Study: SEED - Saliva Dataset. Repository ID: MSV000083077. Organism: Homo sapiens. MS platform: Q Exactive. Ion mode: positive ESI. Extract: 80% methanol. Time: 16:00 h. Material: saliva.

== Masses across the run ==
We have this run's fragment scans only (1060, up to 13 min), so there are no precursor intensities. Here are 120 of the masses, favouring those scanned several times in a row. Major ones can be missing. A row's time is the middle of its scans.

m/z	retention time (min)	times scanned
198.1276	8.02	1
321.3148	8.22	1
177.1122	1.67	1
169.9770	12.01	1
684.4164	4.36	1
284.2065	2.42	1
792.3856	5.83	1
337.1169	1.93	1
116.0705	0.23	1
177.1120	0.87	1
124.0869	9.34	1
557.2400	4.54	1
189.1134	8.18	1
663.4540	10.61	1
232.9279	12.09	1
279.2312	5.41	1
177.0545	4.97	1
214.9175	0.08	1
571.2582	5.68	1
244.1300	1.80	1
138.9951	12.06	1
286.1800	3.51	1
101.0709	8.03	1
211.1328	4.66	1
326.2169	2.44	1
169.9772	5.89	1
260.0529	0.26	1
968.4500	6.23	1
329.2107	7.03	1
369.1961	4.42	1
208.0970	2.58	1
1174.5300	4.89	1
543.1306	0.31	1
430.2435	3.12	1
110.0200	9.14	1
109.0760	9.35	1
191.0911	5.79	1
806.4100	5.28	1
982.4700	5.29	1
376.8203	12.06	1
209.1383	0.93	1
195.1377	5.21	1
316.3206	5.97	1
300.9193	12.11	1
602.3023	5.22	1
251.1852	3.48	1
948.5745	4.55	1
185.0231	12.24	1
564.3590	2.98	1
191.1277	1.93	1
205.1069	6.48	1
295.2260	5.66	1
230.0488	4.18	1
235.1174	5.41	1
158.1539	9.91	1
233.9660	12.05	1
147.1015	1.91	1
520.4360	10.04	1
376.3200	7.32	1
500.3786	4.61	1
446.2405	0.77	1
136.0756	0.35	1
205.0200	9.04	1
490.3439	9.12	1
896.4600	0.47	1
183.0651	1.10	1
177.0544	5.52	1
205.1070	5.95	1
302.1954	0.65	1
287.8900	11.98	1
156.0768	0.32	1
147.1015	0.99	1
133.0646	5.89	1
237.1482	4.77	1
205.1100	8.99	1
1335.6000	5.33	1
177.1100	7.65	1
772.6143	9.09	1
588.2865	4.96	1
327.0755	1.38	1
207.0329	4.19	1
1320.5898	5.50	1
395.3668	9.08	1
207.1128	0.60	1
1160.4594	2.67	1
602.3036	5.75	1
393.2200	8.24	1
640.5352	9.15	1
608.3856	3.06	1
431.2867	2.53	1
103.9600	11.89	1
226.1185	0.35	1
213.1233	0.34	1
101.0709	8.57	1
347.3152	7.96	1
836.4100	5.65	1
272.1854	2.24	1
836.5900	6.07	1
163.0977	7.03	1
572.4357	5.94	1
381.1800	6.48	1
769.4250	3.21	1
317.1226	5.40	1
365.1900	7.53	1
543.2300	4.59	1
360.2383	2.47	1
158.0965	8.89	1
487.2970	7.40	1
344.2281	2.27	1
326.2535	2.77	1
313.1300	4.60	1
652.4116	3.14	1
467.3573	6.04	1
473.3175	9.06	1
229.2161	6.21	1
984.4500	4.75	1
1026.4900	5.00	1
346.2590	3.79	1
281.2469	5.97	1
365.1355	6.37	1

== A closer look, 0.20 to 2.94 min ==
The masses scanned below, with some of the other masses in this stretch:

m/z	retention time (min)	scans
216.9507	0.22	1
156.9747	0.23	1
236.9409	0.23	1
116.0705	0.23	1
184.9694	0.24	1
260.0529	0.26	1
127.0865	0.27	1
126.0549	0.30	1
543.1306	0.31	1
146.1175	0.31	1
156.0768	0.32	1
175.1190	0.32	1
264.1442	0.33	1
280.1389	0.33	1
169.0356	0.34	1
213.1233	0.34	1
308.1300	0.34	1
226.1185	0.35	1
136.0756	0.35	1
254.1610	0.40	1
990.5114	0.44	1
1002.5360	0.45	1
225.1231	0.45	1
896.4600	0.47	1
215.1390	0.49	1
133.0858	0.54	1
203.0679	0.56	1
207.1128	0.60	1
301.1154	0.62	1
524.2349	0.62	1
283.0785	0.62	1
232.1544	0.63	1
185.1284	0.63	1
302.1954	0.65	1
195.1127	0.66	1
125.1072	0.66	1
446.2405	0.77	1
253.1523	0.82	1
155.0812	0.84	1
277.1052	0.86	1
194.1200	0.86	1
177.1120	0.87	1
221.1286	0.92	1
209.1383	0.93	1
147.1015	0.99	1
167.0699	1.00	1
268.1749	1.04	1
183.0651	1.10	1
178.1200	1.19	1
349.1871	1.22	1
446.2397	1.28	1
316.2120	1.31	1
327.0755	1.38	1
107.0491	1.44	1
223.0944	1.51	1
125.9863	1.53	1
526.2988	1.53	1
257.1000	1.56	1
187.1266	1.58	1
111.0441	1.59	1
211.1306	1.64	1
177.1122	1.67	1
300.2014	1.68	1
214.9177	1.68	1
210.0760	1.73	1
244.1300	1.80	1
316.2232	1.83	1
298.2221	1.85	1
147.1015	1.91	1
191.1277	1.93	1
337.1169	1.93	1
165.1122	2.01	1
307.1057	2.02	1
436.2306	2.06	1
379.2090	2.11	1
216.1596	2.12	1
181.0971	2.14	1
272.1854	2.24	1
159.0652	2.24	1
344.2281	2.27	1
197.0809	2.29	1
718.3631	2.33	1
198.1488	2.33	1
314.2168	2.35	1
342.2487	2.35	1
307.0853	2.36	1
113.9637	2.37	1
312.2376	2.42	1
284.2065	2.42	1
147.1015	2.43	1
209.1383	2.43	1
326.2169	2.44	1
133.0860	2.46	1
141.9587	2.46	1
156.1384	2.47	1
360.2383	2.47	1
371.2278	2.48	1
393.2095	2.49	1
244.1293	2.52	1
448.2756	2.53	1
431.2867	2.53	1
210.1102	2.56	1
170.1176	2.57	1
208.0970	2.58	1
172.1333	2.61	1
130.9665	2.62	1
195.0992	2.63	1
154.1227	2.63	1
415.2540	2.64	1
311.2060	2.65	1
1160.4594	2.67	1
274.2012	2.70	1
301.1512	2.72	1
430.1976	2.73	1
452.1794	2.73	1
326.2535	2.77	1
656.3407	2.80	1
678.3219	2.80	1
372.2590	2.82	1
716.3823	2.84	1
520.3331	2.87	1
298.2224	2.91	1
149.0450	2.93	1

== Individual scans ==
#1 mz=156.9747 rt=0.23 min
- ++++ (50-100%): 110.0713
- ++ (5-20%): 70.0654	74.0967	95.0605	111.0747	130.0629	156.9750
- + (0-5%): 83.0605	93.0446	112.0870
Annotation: Unknown.

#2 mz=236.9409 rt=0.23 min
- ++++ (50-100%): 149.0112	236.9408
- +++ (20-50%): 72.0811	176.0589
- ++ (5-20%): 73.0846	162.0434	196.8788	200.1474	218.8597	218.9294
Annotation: Mass differences fit H2O to 218.9294.

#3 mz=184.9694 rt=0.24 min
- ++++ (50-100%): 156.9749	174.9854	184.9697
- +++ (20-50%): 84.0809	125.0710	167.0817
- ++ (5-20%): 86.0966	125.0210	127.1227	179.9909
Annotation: Mass differences fit CO to 156.9749.

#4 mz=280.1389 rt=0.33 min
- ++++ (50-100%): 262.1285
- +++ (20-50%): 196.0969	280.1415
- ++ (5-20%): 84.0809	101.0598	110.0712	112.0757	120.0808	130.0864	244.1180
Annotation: C11H22NO7+; most likely C11H21NO7 as [M+H]+. No structure assigned. A better scan would help confirm this. Confidence 0.87.
Assigned peaks:
  84.0809: C5H10N+
  101.0598: C5H9O2+
  112.0757: C6H10NO+
  120.0808: C8H10N+
  130.0864: C6H12NO2+
  196.0969: C10H14NO3+
  244.1180: C11H18NO5+ loss of 2 H2O
  262.1285: C11H20NO6+ loss of H2O
  280.1415: C11H22NO7+ (precursor)

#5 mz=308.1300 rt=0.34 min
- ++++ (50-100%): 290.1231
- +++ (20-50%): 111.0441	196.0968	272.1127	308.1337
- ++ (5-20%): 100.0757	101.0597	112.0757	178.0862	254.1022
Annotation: Small ions: 112.0757 C6H10NO+, 111.0441 C6H7O2+, 101.0597 C5H9O2+, 100.0757 C5H10NO+.

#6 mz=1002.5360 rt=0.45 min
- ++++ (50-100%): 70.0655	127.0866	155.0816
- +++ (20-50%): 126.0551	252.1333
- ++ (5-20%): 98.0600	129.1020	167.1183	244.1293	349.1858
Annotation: Best ion formula, uncertain: C45H72N13O13+. Confidence 0.70.
Assigned peaks:
  70.0655: C4H8N+
  98.0600: C5H8NO+
  126.0551: C6H8NO2+
  127.0866: C6H11N2O+
  129.1020: C6H13N2O+
  155.0816: C7H11N2O2+
  167.1183: C9H15N2O+
  244.1293: C10H18N3O4+

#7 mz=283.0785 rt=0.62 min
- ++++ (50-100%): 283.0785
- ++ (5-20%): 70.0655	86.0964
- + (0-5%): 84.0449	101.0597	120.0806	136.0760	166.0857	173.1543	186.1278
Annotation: Small ions: 120.0806 C8H10N+, 101.0597 C5H9O2+, 70.0655 C4H8N+.

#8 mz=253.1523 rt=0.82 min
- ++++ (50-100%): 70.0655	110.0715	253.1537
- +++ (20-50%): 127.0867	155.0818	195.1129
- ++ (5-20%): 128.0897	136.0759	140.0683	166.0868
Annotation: Best ion formula, uncertain: C11H22N2NaO3+. Confidence 0.71. Likely class: Carboxylic acids and derivatives. A better scan would help confirm this.
Assigned peaks:
  70.0655: C4H8N+
  127.0867: C6H11N2O+
  136.0759: C8H10NO+
  140.0683: C5H11NNaO2+
  155.0818: C7H11N2O2+
  166.0868: C9H12NO2+
  253.1537: C11H22N2NaO3+ (precursor)

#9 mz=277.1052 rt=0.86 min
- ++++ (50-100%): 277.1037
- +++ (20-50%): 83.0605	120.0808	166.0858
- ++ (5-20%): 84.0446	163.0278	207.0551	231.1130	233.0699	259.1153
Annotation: Small ions: 120.0808 C8H10N+, 84.0446 C4H6NO+, 83.0605 C4H7N2+.

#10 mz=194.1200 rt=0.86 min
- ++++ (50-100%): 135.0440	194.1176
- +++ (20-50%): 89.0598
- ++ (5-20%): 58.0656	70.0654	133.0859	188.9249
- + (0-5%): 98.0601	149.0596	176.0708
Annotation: C11H16NO2+; most likely C11H15NO2 as [M+H]+. No structure assigned. Confidence 0.81.
Assigned peaks:
  58.0656: C3H8N+
  70.0654: C4H8N+
  98.0601: C5H8NO+ loss of C6H8O
  135.0440: C8H7O2+ loss of C3H9N
  194.1176: C11H16NO2+ (precursor)
Structure candidates for C11H15NO2 [M+H]+, most likely first:
  Butyl 4-aminobenzoate, CCCCOC(=O)c1ccc(N)cc1 (20%)
  pentyl pyridine-4-carboxylate, CCCCCOC(=O)c1ccncc1 (4%)
  other (76%)

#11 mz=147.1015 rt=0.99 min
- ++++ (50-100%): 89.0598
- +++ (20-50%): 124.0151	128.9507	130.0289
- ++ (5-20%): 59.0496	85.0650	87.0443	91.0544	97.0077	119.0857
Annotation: C7H15O3+; most likely C7H14O3 as [M+H]+. No structure assigned. Confidence 0.74.
Assigned peaks:
  59.0496: C3H7O+ loss of C4H8O2
  85.0650: C5H9O+ loss of C2H6O2
  87.0443: C4H7O2+ loss of C3H8O
  89.0598: C4H9O2+ loss of C3H6O
Structure candidates for C7H14O3 [M+H]+, most likely first:
  2-(2-prop-1-en-2-yloxyethoxy)ethanol, C=C(C)OCCOCCO (9%)
  2-(2-prop-2-enoxyethoxy)ethanol, C=CCOCCOCCO (9%)
  1,4,7-trioxecane, C1COCCOCCOC1 (4%)
  2,2-dimethyl-1,3,6-trioxocane, CC1(C)OCCOCCO1 (4%)
  other (74%)

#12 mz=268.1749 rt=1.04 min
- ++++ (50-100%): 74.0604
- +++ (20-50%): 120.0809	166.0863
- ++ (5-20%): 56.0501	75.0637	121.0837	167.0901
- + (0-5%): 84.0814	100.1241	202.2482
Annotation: Best ion formula, uncertain: C11H26NO6+. A better scan would help confirm this. Confidence 0.86.
Assigned peaks:
  166.0863: C9H12NO2+

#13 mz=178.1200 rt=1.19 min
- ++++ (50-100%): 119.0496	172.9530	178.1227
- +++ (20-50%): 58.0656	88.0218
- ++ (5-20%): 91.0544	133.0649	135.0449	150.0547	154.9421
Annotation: C11H16NO+; most likely C11H15NO as [M+H]+. No structure assigned.

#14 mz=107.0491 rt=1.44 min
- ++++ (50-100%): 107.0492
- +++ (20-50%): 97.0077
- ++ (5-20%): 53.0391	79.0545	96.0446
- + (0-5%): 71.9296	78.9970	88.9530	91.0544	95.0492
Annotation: The ion is C7H7O+.

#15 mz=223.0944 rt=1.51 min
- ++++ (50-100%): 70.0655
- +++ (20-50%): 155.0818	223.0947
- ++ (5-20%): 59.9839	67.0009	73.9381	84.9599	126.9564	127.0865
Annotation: Small ions: 155.0818 C7H11N2O2+, 127.0865 C6H11N2O+, 70.0655 C4H8N+.

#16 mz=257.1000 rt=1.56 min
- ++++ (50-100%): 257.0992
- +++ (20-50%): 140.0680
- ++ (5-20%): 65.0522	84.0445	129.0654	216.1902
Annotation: Small ions: 129.0654 C5H9N2O2+, 84.0445 C4H6NO+.

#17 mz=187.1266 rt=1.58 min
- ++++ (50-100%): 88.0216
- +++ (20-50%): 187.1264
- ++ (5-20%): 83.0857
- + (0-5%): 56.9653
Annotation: Best ion formula, uncertain: C9H19N2S+. Confidence 0.61.
Assigned peaks:
  83.0857: C6H11+
  88.0216: C3H6NS+ loss of C6H13N
  187.1264: C9H19N2S+ (precursor)

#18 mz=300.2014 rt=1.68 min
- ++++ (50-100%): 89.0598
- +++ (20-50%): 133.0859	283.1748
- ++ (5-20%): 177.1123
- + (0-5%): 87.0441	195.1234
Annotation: Tentatively Hexaethylene glycol, OCCOCCOCCOCCOCCOCCO (C12H26O7, [M+NH4]+). Confidence 0.62. Likely class: Organooxygen compounds.
Assigned peaks:
  89.0598: C4H9O2+
  133.0859: C6H13O3+
  283.1748: C12H27O7+ loss of NH3
Structure candidates for C12H26O7 [M+NH4]+, most likely first:
  Hexaethylene glycol, OCCOCCOCCOCCOCCOCCO (62%)
  other (38%)

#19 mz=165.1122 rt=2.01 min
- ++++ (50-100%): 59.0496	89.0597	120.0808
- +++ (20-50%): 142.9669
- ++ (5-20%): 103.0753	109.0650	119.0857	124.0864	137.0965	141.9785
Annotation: Small ions: 124.0864 C6H10N3+, 120.0808 C8H10N+, 103.0753 C5H11O2+, 89.0597 C4H9O2+, 59.0496 C3H7O+.

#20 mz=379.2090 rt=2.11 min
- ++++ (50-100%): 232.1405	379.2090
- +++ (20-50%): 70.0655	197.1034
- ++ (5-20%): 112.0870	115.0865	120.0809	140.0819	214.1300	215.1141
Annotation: Likely Gly-Arg-Phe, NCC(=O)NC(CCCN=C(N)N)C(=O)NC(Cc1ccccc1)C(=O)O or a close isomer (C17H26N6O4, [M+H]+). Confidence 0.72. Likely class: Polypeptides.
Assigned peaks:
  70.0655: C4H8N+
  112.0870: C5H10N3+
  115.0865: C5H11N2O+
  120.0809: C8H10N+
  140.0819: C6H10N3O+
  197.1034: C8H13N4O2+
  214.1300: C8H16N5O2+
  215.1141: C8H15N4O3+
  232.1405: C8H18N5O3+
  379.2090: C17H27N6O4+ (precursor)

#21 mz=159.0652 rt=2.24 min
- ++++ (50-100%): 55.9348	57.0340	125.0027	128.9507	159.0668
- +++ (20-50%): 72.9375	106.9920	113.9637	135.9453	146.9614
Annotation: Best ion formula, uncertain: C7H11O4+. A better scan would help confirm this. Much of the strong signal is not assigned to this ion.

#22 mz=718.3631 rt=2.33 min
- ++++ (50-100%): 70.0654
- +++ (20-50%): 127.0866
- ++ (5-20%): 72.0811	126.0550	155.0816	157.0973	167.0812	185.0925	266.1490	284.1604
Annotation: C30H52N7O13+; most likely C30H51N7O13 as [M+H]+. No structure assigned. A better scan would help confirm this. Confidence 0.72.
Assigned peaks:
  70.0654: C4H8N+
  72.0811: C4H10N+
  126.0550: C6H8NO2+
  127.0866: C6H11N2O+
  155.0816: C7H11N2O2+
  157.0973: C7H13N2O2+
  167.0812: C8H11N2O2+
  185.0925: C8H13N2O3+
  284.1604: C13H22N3O4+

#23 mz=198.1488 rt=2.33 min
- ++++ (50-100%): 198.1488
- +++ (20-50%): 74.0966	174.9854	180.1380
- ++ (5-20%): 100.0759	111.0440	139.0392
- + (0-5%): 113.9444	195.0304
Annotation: The ion is C11H20NO2+. Confidence 0.99.
Assigned peaks:
  74.0966: C4H12N+
  100.0759: C5H10NO+ loss of C6H10O
  111.0440: C6H7O2+ loss of C5H13N
  180.1380: C11H18NO+ loss of H2O
  198.1488: C11H20NO2+ (precursor)

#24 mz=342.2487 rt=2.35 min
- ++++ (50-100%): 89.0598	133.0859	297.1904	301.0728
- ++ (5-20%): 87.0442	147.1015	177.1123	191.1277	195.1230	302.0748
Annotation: C15H36NO7+; most likely C15H32O7 as [M+NH4]+. No structure assigned. A better scan would help confirm this. Confidence 0.73.
Assigned peaks:
  87.0442: C4H7O2+
  89.0598: C4H9O2+
  133.0859: C6H13O3+
  147.1015: C7H15O3+
  177.1123: C8H17O4+
  195.1230: C8H19O5+
  297.1904: C13H29O7+ loss of C2H7N
Structure candidates for C15H32O7 [M+NH4]+, most likely first:
  CC(C)OCCOCCOCCOCCOCCOCCO (10%)
  CCCOCCOCCOCCOCCOCCOCCO (3%)
  other (87%)

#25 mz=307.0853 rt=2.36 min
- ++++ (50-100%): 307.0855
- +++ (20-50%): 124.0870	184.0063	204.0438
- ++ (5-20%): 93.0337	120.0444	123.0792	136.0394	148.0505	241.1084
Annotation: Likely Cc1cc(C)nc(NS(=O)(=O)c2ccc(NC=O)cc2)n1 (C13H14N4O3S, [M+H]+). Confidence 0.73. Likely class: Benzene and substituted derivatives.
Assigned peaks:
  93.0337: C6H5O+
  120.0444: C7H6NO+ (*c1ccc(NC=O)cc1)
  123.0792: C6H9N3+•
  124.0870: C6H10N3+ (*Nc1nc(C)cc(C)n1)
  136.0394: C7H6NO2+
  148.0505: C7H6N3O+
  184.0063: C7H6NO3S+ (*S(=O)(=O)c1ccc(NC=O)cc1)
  204.0438: C6H10N3O3S+
  241.1084: C13H13N4O+ loss of H2O2S
  307.0855: C13H15N4O3S+ (precursor)
Structure candidates for C13H14N4O3S [M+H]+, most likely first:
  Cc1cc(C)nc(NS(=O)(=O)c2ccc(NC=O)cc2)n1 (73%)
  other (27%)

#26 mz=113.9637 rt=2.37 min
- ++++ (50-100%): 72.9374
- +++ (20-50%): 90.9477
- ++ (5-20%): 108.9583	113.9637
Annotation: Reads as iron adduct ion (FeC2H4NO+). Confidence 0.97.

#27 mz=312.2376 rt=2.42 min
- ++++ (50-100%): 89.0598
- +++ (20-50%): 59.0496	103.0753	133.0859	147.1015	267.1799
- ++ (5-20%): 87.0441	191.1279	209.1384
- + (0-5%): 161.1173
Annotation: C14H34NO6+; most likely C14H30O6 as [M+NH4]+. No structure assigned. A better scan would help confirm this. Confidence 0.77.
Assigned peaks:
  59.0496: C3H7O+
  87.0441: C4H7O2+
  89.0598: C4H9O2+
  103.0753: C5H11O2+
  133.0859: C6H13O3+
  147.1015: C7H15O3+
  161.1173: C8H17O3+
  209.1384: C9H21O5+
  267.1799: C12H27O6+ loss of C2H7N

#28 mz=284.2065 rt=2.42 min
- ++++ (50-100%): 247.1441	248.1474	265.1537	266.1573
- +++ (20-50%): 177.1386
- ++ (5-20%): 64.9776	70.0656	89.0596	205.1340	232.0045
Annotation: The ion is C12H30NO6+. A better scan would help confirm this.

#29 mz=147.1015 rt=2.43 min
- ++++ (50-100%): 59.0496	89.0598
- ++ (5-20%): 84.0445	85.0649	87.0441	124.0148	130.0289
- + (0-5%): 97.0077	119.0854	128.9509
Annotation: C7H15O3+; most likely C7H14O3 as [M+H]+. No structure assigned. Confidence 0.73.
Assigned peaks:
  59.0496: C3H7O+ loss of C4H8O2
  85.0649: C5H9O+ loss of C2H6O2
  87.0441: C4H7O2+ loss of C3H8O
  89.0598: C4H9O2+ loss of C3H6O
Structure candidates for C7H14O3 [M+H]+, most likely first:
  2-(2-prop-1-en-2-yloxyethoxy)ethanol, C=C(C)OCCOCCO (12%)
  2-(2-prop-2-enoxyethoxy)ethanol, C=CCOCCOCCO (11%)
  1,4,7-trioxecane, C1COCCOCCOC1 (4%)
  2,2-dimethyl-1,3,6-trioxocane, CC1(C)OCCOCCO1 (4%)
  other (69%)

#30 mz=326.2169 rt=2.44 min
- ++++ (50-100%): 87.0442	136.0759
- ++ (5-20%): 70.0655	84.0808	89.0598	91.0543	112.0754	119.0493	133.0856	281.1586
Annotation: The ion is C14H32NO7+. A better scan would help confirm this. Confidence 0.96.
Assigned peaks:
  87.0442: C4H7O2+
  89.0598: C4H9O2+
  91.0543: C7H7+
  119.0493: C8H7O+
  133.0856: C6H13O3+
  281.1586: C12H25O7+ loss of C2H7N

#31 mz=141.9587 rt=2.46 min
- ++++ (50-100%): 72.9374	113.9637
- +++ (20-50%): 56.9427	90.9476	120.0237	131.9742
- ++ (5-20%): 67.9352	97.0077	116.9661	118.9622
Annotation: Reads as inorganic or metal-containing ion. Confidence 0.80.

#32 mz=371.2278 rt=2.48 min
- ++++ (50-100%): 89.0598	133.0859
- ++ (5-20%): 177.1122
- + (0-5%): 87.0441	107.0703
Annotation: [M+H]+ of C16H34O9: Octaethylene glycol, OCCOCCOCCOCCOCCOCCOCCOCCO. Confidence 0.92. Likely class: Organooxygen compounds.
Assigned peaks:
  87.0441: C4H7O2+
  89.0598: C4H9O2+ (*CCOCCO)
  133.0859: C6H13O3+ (*CCOCCOCCO)
  177.1122: C8H17O4+ (*CCOCCOCCOCCO)
Structure candidates for C16H34O9 [M+H]+, most likely first:
  Octaethylene glycol, OCCOCCOCCOCCOCCOCCOCCOCCO (92%)
  other (8%)

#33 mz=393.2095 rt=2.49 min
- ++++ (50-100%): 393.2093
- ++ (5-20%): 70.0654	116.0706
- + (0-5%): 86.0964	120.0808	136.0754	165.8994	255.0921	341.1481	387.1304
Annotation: Comes out with scan 32, and together they fit one molecule, C16H34O9, as [M+H]+ there and [M+Na]+ here. From this scan alone: Small ions: 120.0808 C8H10N+, 116.0706 C5H10NO2+, 86.0964 C5H12N+, 70.0654 C4H8N+.

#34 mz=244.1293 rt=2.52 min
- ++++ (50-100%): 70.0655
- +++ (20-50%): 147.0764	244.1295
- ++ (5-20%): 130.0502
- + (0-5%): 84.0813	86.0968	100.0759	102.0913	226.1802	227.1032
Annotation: Likely Pro-Gln, NC(=O)CCC(NC(=O)C1CCCN1)C(=O)O or a close isomer (C10H17N3O4, [M+H]+). Confidence 0.83.
Assigned peaks:
  70.0655: C4H8N+
  130.0502: C5H8NO3+
  147.0764: C5H11N2O3+ loss of C5H7NO
  244.1295: C10H18N3O4+ (precursor)

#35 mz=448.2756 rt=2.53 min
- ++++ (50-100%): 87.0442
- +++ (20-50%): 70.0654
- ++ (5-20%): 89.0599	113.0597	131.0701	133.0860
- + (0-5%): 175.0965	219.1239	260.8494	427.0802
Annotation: Best ion formula, uncertain: C18H42NO11+. Another ion of the same compound would help confirm this. Confidence 0.57.
Assigned peaks:
  70.0654: C4H8N+
  87.0442: C4H7O2+
  89.0599: C4H9O2+
  113.0597: C6H9O2+
  131.0701: C6H11O3+
  133.0860: C6H13O3+
  175.0965: C8H15O4+

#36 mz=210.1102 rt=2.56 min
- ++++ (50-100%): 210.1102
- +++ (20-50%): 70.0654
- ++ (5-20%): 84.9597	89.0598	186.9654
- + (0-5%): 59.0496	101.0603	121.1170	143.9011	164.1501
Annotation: Best ion formula, uncertain: C9H17NNaO3+. Another ion of the same compound would help confirm this. Confidence 0.53.
Assigned peaks:
  59.0496: C3H7O+
  70.0654: C4H8N+
  89.0598: C4H9O2+
  101.0603: C5H9O2+
  210.1102: C9H17NNaO3+ (precursor)

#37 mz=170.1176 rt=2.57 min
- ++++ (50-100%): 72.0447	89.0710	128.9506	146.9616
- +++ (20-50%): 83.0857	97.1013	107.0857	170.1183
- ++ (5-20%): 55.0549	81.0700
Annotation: Best ion formula, uncertain: C9H16NO2+. Confidence 0.77.
Assigned peaks:
  55.0549: C4H7+
  72.0447: C3H6NO+ loss of C6H10O
  81.0700: C6H9+ loss of C3H7NO2
  83.0857: C6H11+ loss of C3H5NO2
  97.1013: C7H13+ loss of C2H3NO2
  107.0857: C8H11+ loss of CH5NO2
  170.1183: C9H16NO2+ (precursor)

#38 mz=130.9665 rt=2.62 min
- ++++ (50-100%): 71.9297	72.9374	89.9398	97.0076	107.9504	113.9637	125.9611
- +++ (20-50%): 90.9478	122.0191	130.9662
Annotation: Reads as iron adduct ion (FeC2H5NO2+). Confidence 0.97.

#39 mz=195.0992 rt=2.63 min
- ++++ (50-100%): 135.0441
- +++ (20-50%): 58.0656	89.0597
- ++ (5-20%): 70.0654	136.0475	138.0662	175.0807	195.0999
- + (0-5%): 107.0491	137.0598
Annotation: Best ion formula, uncertain: C9H16NaO3+. Another ion of the same compound would help confirm this.

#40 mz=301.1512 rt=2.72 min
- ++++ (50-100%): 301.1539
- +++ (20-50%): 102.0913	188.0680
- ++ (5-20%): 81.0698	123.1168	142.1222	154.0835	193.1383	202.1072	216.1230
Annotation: C15H22N2NaO3+; most likely C15H22N2O3 as [M+Na]+. No structure assigned. Confidence 0.83. Likely class: Carboxylic acids and derivatives.
Assigned peaks:
  81.0698: C6H9+
  102.0913: C5H12NO+
  123.1168: C9H15+
  142.1222: C8H16NO+
  154.0835: C6H13NNaO2+
  188.0680: C9H11NNaO2+
  202.1072: C10H15N2NaO+•
  216.1230: C11H17N2NaO+•
  301.1539: C15H22N2NaO3+ (precursor)

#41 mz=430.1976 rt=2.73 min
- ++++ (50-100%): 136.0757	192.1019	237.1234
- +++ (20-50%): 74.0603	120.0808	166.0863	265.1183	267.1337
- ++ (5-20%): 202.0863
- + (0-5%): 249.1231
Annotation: Likely Tyr-Thr-Phe, CC(O)C(NC(=O)C(N)Cc1ccc(O)cc1)C(=O)NC(Cc1ccccc1)C(=O)O or a close isomer (C22H27N3O6, [M+H]+). Confidence 0.76. Likely class: Carboxylic acids and derivatives.
Assigned peaks:
  74.0603: C3H8NO+
  120.0808: C8H10N+
  136.0757: C8H10NO+
  166.0863: C9H12NO2+
  192.1019: C11H14NO2+
  202.0863: C12H12NO2+
  237.1234: C12H17N2O3+
  249.1231: C13H17N2O3+
  265.1183: C13H17N2O4+
  267.1337: C13H19N2O4+

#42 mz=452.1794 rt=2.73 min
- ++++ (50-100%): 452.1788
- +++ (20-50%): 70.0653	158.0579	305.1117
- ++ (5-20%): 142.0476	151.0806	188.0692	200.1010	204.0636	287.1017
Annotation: Appears at about the same time as scan 41, and together they fit one molecule, C22H27N3O6, as [M+H]+ there and [M+Na]+ here. So this ion is probably C22H27N3NaO6+.
Assigned peaks:
  70.0653: C4H8N+
  142.0476: C4H9NNaO3+
  158.0579: C8H9NNaO+
  188.0692: C9H11NNaO2+
  200.1010: C6H15N3NaO3+
  204.0636: C9H11NNaO3+
  287.1017: C15H15N2O4+
  305.1117: C13H18N2NaO5+
  452.1788: C22H27N3NaO6+ (precursor)
Structure candidates for C22H27N3O6 [M+Na]+, most likely first:
  COC(=O)C(CO)NC(=O)C(Cc1ccc(O)cc1)NC(=O)C(N)Cc1ccccc1 (in silico) (5%)
  Phe-Tyr-Thr, CC(O)C(NC(=O)C(Cc1ccc(O)cc1)NC(=O)C(N)Cc1ccccc1)C(=O)O (5%)
  other (90%)

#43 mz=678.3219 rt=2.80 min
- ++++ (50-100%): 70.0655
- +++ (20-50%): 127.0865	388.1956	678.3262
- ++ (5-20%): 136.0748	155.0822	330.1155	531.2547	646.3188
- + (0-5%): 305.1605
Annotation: C32H45N7NaO8+; most likely C32H45N7O8 as [M+Na]+. No structure assigned. Confidence 0.74.
Assigned peaks:
  70.0655: C4H8N+
  127.0865: C6H11N2O+
  136.0748: C8H10NO+
  678.3262: C32H45N7NaO8+ (precursor)

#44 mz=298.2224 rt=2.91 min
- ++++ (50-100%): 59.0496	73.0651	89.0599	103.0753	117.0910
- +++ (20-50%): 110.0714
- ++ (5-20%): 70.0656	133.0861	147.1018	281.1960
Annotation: Best ion formula, uncertain: C13H32NO6+. Another ion of the same compound would help confirm this. Confidence 0.70.
Assigned peaks:
  59.0496: C3H7O+
  73.0651: C4H9O+
  89.0599: C4H9O2+
  103.0753: C5H11O2+
  117.0910: C6H13O2+
  133.0861: C6H13O3+
  147.1018: C7H15O3+
  281.1960: C13H29O6+ loss of NH3

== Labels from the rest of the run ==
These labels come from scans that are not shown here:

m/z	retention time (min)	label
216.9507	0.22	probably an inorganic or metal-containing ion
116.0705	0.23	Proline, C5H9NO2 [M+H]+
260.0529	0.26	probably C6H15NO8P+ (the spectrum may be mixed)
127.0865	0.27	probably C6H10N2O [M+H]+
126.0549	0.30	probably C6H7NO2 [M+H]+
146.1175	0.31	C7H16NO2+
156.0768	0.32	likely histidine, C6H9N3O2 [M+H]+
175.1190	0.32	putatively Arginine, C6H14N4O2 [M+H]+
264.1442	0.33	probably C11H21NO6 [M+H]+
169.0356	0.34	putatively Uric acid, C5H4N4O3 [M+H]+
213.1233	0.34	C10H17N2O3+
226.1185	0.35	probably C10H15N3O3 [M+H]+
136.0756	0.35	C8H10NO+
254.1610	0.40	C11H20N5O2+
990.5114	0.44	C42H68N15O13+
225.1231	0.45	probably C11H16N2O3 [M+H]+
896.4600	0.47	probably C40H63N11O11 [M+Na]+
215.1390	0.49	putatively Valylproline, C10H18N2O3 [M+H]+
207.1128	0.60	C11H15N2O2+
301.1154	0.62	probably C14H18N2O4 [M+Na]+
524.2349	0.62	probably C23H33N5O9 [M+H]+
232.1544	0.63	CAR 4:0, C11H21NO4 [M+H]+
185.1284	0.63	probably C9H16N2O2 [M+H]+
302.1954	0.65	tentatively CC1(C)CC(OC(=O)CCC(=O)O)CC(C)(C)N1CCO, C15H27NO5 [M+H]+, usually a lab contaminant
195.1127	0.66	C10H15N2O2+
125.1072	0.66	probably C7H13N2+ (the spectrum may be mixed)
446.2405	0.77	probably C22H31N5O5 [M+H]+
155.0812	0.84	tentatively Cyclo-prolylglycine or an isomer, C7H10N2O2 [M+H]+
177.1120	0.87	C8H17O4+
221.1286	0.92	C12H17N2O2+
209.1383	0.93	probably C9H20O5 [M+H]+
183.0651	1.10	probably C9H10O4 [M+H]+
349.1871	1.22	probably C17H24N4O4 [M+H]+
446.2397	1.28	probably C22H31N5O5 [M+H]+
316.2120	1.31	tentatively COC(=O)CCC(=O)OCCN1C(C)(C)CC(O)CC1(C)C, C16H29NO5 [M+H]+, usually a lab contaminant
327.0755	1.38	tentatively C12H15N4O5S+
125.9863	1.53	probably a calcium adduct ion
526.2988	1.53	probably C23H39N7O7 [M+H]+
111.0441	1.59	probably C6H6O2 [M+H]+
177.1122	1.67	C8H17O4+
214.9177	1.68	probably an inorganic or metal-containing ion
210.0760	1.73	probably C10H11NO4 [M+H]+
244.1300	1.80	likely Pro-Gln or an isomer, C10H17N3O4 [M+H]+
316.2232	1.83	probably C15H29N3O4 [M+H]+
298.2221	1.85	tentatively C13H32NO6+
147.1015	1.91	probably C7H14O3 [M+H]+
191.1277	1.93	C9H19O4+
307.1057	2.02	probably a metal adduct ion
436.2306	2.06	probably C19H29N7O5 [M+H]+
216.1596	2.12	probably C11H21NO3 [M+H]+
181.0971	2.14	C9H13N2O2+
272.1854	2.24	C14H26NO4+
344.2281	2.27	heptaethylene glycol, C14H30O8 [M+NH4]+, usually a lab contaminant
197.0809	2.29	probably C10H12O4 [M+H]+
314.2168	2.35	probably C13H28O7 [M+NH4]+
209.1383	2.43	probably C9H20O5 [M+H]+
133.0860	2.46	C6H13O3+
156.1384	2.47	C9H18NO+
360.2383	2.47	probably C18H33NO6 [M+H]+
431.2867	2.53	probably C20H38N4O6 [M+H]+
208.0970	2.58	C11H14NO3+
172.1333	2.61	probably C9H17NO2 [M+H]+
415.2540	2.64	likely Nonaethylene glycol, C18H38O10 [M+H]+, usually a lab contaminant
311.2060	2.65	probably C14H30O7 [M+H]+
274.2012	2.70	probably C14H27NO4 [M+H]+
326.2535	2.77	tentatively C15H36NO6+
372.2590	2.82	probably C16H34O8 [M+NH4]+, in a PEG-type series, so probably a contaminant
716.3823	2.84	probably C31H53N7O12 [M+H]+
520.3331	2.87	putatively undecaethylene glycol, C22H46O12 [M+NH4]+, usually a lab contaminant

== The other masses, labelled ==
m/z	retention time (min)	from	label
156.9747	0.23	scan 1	no label
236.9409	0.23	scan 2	no label
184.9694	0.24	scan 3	no label
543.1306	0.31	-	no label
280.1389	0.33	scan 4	probably C11H21NO7 [M+H]+
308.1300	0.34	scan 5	no label
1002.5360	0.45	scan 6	tentatively C45H72N13O13+
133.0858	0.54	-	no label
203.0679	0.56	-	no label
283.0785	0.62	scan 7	no label
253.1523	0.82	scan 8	tentatively C11H22N2NaO3+
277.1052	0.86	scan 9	no label
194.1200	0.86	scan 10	probably C11H15NO2 [M+H]+
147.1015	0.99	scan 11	probably C7H14O3 [M+H]+
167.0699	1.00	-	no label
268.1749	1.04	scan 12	tentatively C11H26NO6+
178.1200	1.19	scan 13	probably C11H15NO [M+H]+
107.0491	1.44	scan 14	probably C7H7O+
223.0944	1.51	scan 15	no label
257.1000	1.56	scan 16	no label
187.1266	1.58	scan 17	tentatively C9H19N2S+
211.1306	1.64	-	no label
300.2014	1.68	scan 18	tentatively Hexaethylene glycol, C12H26O7 [M+NH4]+, usually a lab contaminant
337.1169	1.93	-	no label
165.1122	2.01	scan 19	no label
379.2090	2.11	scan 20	likely Gly-Arg-Phe or an isomer, C17H26N6O4 [M+H]+
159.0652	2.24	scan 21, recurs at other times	tentatively C7H11O4+ (the spectrum may be mixed) (perhaps background, or a peak's tail)
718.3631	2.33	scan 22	probably C30H51N7O13 [M+H]+
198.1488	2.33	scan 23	C11H20NO2+
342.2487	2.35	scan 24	probably C15H32O7 [M+NH4]+
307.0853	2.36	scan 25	likely Cc1cc(C)nc(NS(=O)(=O)c2ccc(NC=O)cc2)n1, C13H14N4O3S [M+H]+
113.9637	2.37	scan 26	probably an iron adduct ion
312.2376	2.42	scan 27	probably C14H30O6 [M+NH4]+
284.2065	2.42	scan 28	probably C12H30NO6+, in a PEG-type series, so probably a contaminant
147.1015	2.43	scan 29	probably C7H14O3 [M+H]+
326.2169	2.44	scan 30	probably C14H32NO7+
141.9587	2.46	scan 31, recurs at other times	probably an inorganic or metal-containing ion (perhaps background, or a peak's tail)
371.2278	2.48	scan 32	Octaethylene glycol, C16H34O9 [M+H]+, usually a lab contaminant
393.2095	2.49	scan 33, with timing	probably [M+Na]+ of the molecule that gives 371.2278 (Octaethylene glycol), usually a lab contaminant
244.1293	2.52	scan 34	likely Pro-Gln or an isomer, C10H17N3O4 [M+H]+
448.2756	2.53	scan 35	tentatively C18H42NO11+
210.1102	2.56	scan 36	tentatively C9H17NNaO3+
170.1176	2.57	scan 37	tentatively C9H16NO2+
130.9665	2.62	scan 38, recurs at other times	probably an iron adduct ion (perhaps background, or a peak's tail)
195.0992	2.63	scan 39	tentatively C9H16NaO3+
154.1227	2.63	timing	probably [M+H-H2O]+ of the molecule that gives 172.1333 (C9H17NO2)
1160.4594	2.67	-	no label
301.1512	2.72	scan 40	probably C15H22N2O3 [M+Na]+
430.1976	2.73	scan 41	likely Tyr-Thr-Phe or an isomer, C22H27N3O6 [M+H]+
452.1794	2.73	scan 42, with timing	probably [M+Na]+ of the molecule that gives 430.1976 (likely Tyr-Thr-Phe or an isomer)
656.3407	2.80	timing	probably [M+H]+ of the molecule that gives 678.3219 (C32H45N7O8)
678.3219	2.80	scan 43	probably C32H45N7O8 [M+Na]+
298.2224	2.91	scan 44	tentatively C13H32NO6+
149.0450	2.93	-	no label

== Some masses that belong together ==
- At 2.48 min, 2 masses probably come from one molecule, Octaethylene glycol (C16H34O9), usually a lab contaminant: 371.2278 [M+H]+ and 393.2095 [M+Na]+.
- At 2.61 min, 2 masses probably come from one molecule, C9H17NO2: 172.1333 [M+H]+ and 154.1227 [M+H-H2O]+.
- At 2.73 min, 2 masses probably come from one molecule, likely Tyr-Thr-Phe or an isomer (C22H27N3O6): 430.1976 [M+H]+ and 452.1794 [M+Na]+.
- At 2.80 min, 2 masses probably come from one molecule, C32H45N7O8: 678.3219 [M+Na]+ and 656.3407 [M+H]+.